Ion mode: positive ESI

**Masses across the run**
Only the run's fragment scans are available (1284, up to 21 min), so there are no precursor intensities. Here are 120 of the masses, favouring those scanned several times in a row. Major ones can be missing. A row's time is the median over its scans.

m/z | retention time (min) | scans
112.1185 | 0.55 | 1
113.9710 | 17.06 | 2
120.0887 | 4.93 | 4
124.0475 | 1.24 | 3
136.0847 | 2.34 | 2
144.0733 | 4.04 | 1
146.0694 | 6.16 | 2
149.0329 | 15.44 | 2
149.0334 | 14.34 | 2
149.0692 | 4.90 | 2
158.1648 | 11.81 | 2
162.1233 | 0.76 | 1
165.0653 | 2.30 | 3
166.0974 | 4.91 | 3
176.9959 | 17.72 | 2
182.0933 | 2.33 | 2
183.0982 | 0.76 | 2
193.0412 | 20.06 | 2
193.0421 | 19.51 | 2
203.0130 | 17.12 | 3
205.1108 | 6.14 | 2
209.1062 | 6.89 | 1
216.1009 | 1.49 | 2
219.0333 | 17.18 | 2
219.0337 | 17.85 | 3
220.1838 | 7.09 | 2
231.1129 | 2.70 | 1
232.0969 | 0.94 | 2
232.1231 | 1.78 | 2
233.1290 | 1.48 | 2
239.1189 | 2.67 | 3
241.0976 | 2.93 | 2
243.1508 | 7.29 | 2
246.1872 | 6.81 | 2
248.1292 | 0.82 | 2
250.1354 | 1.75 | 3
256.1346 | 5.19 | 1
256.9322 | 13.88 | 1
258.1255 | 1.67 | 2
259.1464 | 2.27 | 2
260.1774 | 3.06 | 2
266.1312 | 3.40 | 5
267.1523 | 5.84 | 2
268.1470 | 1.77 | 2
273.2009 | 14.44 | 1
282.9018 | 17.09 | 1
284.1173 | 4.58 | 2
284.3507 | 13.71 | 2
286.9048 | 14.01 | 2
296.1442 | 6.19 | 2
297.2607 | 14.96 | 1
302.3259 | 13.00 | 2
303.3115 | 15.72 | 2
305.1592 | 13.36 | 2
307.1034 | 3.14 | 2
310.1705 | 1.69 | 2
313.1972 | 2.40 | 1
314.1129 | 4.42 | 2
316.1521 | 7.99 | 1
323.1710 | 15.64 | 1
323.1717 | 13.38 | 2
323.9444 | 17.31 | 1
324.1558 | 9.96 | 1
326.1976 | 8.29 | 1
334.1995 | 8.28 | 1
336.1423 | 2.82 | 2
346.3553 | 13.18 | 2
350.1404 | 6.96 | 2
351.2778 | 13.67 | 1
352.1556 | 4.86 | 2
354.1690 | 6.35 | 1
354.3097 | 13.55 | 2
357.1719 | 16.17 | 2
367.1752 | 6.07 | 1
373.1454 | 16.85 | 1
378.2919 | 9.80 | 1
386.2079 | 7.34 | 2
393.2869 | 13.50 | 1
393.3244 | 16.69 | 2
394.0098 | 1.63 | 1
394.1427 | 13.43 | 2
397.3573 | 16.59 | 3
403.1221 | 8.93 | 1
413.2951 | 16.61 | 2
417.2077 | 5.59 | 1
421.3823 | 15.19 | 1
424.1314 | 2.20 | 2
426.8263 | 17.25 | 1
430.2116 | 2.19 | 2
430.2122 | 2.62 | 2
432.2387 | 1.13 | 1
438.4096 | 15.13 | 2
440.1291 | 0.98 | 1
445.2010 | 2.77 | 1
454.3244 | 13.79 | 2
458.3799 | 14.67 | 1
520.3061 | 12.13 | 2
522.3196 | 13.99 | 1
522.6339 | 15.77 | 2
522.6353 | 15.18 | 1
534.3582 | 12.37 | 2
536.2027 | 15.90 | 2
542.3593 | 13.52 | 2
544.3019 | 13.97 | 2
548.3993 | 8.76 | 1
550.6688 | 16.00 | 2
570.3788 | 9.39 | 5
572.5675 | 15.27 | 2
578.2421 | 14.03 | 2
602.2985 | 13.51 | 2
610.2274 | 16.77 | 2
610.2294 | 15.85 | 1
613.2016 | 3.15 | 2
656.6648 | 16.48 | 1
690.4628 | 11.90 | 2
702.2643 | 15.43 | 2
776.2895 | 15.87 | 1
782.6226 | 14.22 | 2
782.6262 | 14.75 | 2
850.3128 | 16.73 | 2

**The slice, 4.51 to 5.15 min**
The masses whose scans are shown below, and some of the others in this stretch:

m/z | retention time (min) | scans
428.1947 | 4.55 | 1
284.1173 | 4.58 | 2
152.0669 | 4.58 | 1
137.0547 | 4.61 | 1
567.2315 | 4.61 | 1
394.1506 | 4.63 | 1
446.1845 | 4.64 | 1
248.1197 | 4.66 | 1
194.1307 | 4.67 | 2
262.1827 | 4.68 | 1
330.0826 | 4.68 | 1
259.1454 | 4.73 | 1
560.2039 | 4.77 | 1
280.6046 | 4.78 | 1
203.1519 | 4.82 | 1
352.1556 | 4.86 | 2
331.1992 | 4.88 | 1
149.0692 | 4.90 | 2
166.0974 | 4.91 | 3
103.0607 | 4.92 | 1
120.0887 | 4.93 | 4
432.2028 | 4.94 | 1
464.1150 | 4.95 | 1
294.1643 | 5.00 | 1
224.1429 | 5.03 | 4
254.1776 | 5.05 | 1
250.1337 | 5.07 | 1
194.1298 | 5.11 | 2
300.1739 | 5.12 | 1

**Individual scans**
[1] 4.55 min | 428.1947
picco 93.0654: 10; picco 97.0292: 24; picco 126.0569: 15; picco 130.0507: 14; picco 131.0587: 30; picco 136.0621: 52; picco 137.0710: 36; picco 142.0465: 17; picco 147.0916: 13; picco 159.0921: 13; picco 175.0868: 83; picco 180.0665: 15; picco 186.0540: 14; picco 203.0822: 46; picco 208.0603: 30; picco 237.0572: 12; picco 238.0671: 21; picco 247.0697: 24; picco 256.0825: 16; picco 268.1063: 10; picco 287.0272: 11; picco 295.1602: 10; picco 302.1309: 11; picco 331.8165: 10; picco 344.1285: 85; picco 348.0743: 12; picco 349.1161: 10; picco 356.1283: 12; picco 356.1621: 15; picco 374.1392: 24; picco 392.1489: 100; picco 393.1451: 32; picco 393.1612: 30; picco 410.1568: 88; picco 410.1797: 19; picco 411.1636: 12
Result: Precursor loses NH3 to 411.1636, H2O to 410.1797. Fragments with one fitting formula: 126.0569 C6H8NO2+.

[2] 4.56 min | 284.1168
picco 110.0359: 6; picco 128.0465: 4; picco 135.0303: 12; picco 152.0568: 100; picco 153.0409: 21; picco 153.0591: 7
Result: Candidate ion formulas, none certain: C13H18NO6+, score 0.50. The first would be C13H17NO6 as [M+H]+. If C13H18NO6+: peaks explained: 153.0409 C4H9O6+, 152.0568 C4H10NO5+, 135.0303 C4H7O5+.

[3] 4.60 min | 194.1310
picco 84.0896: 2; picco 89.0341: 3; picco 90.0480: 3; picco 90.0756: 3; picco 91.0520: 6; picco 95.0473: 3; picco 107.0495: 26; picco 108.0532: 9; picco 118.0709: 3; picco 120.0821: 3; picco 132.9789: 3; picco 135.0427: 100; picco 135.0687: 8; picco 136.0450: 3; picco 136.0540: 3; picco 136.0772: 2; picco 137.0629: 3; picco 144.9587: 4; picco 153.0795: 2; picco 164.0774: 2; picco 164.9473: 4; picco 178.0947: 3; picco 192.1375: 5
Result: Ion formula probably C10H16N3O+. This spectrum alone may not be enough to confirm it.

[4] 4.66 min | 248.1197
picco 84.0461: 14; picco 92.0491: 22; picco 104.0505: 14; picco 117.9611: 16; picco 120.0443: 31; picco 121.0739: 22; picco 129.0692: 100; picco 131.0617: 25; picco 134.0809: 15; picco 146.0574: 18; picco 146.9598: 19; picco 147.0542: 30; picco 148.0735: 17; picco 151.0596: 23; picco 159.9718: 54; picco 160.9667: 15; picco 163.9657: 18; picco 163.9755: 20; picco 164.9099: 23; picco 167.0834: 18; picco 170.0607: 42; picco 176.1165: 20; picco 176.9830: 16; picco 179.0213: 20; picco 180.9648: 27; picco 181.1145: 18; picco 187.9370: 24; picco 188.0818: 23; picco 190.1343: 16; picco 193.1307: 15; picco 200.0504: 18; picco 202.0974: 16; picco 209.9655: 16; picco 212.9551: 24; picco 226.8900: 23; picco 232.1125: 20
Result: Fragments with one fitting formula: 134.0809 C5H12NO3+, 84.0461 C4H6NO+.

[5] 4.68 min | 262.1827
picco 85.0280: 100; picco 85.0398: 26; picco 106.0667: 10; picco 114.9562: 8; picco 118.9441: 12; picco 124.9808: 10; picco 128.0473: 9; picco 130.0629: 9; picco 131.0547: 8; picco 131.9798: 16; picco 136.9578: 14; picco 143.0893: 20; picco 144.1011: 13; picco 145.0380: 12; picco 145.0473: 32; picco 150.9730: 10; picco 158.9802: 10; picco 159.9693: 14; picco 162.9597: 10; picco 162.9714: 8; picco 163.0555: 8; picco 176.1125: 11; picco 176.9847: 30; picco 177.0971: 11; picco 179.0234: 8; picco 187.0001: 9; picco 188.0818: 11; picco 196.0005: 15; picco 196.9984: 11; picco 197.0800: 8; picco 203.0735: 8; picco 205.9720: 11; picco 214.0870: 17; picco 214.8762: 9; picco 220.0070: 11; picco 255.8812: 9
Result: No annotation.

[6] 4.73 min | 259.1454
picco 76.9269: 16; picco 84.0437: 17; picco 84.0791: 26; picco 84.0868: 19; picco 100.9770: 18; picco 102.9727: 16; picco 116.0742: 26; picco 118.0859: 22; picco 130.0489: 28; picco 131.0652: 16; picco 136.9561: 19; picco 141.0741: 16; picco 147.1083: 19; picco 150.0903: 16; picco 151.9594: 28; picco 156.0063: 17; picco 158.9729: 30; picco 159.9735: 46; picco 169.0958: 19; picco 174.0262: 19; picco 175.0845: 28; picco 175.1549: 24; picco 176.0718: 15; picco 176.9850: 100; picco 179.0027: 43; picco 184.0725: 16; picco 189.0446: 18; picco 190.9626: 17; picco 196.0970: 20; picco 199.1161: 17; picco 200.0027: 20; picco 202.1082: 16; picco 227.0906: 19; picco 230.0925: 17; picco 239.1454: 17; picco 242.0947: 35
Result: Fragments with one fitting formula: 118.0859 C5H12NO2+, 84.0791 C5H10N+.

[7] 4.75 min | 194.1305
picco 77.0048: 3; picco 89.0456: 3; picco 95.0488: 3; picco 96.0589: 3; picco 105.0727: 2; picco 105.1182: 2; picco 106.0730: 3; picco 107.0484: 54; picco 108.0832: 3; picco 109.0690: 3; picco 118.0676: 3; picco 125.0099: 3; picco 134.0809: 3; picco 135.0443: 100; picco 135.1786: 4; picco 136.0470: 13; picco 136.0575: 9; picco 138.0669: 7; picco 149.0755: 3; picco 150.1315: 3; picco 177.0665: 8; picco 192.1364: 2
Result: Ion formula probably C10H16N3O+. Much of the strong signal is not assigned to this ion.

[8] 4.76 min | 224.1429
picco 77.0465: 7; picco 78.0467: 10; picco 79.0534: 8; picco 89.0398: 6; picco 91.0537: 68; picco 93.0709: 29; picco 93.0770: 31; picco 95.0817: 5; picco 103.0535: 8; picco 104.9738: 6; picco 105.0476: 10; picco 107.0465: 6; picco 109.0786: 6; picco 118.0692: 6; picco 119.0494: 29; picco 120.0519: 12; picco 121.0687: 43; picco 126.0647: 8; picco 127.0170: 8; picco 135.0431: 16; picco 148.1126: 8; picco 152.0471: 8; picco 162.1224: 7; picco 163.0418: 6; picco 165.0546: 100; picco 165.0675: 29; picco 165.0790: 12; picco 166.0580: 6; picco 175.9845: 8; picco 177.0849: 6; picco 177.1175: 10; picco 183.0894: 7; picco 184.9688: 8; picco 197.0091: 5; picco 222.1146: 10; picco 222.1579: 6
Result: Precursor loses C3H9N to 165.0675. Fragments with one fitting formula: 162.1224 C6H16N3O2+, 93.0709 C7H9+.

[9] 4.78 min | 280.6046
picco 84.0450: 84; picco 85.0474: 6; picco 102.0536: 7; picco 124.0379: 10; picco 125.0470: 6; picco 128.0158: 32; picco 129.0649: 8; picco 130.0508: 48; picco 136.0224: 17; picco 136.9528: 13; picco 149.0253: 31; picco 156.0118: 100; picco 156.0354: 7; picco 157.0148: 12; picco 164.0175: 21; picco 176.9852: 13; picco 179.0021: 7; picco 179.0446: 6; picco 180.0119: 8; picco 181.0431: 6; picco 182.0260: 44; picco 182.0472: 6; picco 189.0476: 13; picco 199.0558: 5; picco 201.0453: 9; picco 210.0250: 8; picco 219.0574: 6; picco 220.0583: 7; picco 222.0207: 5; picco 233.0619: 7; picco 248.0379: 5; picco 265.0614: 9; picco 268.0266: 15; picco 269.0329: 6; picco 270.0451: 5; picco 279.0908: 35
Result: Unassigned.

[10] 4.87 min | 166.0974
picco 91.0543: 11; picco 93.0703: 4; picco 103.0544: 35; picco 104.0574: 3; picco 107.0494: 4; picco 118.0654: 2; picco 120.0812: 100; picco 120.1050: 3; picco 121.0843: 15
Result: C8H12N3O+; most likely C8H11N3O as [M+H]+. No structure assigned.

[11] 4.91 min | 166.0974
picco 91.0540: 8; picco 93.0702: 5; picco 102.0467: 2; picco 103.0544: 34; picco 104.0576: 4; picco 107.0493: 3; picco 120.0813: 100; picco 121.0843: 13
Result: C8H12N3O+; most likely C8H11N3O as [M+H]+. No structure assigned.

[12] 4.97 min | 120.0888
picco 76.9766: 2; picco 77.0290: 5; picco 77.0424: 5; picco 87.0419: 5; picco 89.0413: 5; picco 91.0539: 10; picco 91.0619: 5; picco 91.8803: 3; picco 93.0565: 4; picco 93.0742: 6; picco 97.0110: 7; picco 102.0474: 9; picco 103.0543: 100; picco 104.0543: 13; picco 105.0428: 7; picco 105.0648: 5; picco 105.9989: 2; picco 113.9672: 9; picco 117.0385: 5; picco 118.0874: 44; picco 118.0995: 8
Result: Unknown.

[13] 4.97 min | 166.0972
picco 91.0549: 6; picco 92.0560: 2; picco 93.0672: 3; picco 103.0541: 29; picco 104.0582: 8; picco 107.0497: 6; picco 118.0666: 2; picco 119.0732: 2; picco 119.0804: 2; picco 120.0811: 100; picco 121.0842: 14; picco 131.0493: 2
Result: Ion formula probably C8H12N3O+. A better scan would help confirm this.

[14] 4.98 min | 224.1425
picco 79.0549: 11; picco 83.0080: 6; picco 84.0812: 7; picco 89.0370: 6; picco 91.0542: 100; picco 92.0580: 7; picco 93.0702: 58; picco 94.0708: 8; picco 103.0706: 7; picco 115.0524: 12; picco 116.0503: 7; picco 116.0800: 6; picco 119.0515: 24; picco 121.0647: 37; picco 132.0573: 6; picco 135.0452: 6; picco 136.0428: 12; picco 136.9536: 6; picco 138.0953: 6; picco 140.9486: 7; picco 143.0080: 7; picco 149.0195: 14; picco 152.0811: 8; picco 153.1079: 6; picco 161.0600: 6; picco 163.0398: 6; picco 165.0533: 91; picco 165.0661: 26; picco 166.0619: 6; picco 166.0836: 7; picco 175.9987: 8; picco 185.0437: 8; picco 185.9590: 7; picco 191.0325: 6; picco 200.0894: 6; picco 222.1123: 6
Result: Precursor loses C3H9N to 165.0661. Fragments with one fitting formula: 84.0812 C5H10N+, 79.0549 C6H7+.

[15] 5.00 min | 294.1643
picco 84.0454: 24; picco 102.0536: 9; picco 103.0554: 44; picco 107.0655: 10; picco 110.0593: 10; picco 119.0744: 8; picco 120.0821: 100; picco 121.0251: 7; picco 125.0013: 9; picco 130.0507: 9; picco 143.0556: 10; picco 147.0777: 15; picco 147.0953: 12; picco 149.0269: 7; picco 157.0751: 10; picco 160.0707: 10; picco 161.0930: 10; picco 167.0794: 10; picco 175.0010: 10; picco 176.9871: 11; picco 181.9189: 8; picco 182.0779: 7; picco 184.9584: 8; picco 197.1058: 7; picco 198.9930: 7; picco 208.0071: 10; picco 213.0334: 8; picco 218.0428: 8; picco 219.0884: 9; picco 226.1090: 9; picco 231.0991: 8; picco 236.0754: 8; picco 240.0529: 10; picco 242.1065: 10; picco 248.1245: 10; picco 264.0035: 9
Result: Ion formula probably C18H20N3O+. A better scan would help confirm this. Estimated probability 0.69.
Assigned peaks: m/z 197.1058 C13H13N2+ (loss of C5H7NO) | m/z 157.0751 C10H9N2+ | m/z 120.0821 C8H10N+ | m/z 110.0593 C6H8NO+ | m/z 103.0554 C8H7+ | m/z 84.0454 C4H6NO+

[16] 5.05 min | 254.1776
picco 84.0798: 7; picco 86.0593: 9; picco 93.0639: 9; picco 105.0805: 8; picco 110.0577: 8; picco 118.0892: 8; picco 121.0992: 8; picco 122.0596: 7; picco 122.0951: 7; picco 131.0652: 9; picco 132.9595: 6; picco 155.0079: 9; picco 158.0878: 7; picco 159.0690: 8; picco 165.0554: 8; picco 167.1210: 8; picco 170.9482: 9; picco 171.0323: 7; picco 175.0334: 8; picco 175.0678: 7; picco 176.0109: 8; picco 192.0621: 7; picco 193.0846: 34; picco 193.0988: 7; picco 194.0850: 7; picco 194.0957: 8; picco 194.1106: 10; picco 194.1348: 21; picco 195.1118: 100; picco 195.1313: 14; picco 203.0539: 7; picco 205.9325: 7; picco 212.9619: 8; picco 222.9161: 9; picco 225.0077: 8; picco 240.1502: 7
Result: No annotation.

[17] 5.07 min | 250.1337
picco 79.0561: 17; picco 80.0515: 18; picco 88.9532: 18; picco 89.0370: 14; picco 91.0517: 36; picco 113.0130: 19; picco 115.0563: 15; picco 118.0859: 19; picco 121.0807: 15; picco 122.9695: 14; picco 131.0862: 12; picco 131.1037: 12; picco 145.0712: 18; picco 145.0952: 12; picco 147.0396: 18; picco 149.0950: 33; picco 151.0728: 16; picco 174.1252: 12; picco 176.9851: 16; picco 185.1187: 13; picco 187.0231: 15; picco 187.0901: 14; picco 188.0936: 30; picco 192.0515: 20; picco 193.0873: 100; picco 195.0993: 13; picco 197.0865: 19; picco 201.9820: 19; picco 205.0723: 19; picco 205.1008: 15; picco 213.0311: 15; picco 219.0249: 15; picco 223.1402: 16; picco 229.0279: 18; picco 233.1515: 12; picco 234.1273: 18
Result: Precursor loses C2H7N to 205.0723. Fragments with one fitting formula: 118.0859 C5H12NO2+, 79.0561 C6H7+.

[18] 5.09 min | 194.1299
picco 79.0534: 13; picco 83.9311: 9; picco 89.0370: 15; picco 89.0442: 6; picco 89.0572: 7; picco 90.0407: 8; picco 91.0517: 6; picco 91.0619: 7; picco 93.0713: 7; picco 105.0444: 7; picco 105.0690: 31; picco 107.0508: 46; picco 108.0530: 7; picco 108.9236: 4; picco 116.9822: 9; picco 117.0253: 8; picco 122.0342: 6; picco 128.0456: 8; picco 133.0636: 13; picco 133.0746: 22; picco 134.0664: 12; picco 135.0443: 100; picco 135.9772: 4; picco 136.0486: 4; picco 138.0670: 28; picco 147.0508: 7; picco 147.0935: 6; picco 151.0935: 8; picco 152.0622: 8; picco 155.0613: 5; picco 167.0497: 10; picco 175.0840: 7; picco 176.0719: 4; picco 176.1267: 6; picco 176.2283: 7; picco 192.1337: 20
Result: The ion is C10H16N3O+. A better scan would help confirm this. Estimated probability 0.95.
Chance of each structure for C10H15N3O [M+H]+: Guanoxyfen, N=C(N)NCCCOc1ccccc1, p=39% | N-[2-(1H-imidazol-5-yl)ethyl]-3-methylbut-2-enamide, CC(C)=CC(=O)NCCc1cnc[nH]1, p=9% | N-(4-aminobutyl)pyridine-2-carboxamide, NCCCCNC(=O)c1ccccn1, p=3% | not listed, p=49%
Assigned peaks: m/z 147.0935 C9H11N2+ (loss of CH5NO) | m/z 138.0670 C6H8N3O+ (loss of C4H8) | m/z 133.0746 C8H9N2+ (loss of C2H7NO) | m/z 122.0342 C5H4N3O+ (loss of C5H12) | m/z 107.0508 C7H7O+ (loss of C3H9N3) | m/z 105.0690 C8H9+ (loss of C2H7N3O) | m/z 105.0444 C6H5N2+ (loss of C4H11NO) | m/z 93.0713 C7H9+ | m/z 89.0370 C7H5+ | m/z 79.0534 C6H7+

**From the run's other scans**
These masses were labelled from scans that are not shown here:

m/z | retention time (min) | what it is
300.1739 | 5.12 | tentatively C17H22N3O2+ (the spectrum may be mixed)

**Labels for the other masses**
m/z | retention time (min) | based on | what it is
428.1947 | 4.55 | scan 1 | no label
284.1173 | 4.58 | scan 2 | no label
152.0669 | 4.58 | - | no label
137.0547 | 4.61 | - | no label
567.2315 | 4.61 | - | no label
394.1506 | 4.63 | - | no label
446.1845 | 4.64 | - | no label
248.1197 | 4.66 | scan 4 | no label
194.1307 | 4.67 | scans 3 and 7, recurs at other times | tentatively C10H16N3O+ (perhaps background, or a peak's tail)
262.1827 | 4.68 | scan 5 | no label
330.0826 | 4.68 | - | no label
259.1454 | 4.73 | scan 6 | no label
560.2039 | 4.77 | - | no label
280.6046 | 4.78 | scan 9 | no label
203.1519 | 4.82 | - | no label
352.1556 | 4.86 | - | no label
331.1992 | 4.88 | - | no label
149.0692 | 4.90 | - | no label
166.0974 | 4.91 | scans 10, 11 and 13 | probably C8H11N3O [M+H]+
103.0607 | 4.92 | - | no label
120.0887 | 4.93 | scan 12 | no label
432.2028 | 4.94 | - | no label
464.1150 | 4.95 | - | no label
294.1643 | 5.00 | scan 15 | tentatively C18H20N3O+
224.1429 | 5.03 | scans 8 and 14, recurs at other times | no label (perhaps background, or a peak's tail)
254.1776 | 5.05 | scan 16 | no label
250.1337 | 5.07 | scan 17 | no label
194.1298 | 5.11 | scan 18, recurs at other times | probably C10H16N3O+ (perhaps background, or a peak's tail)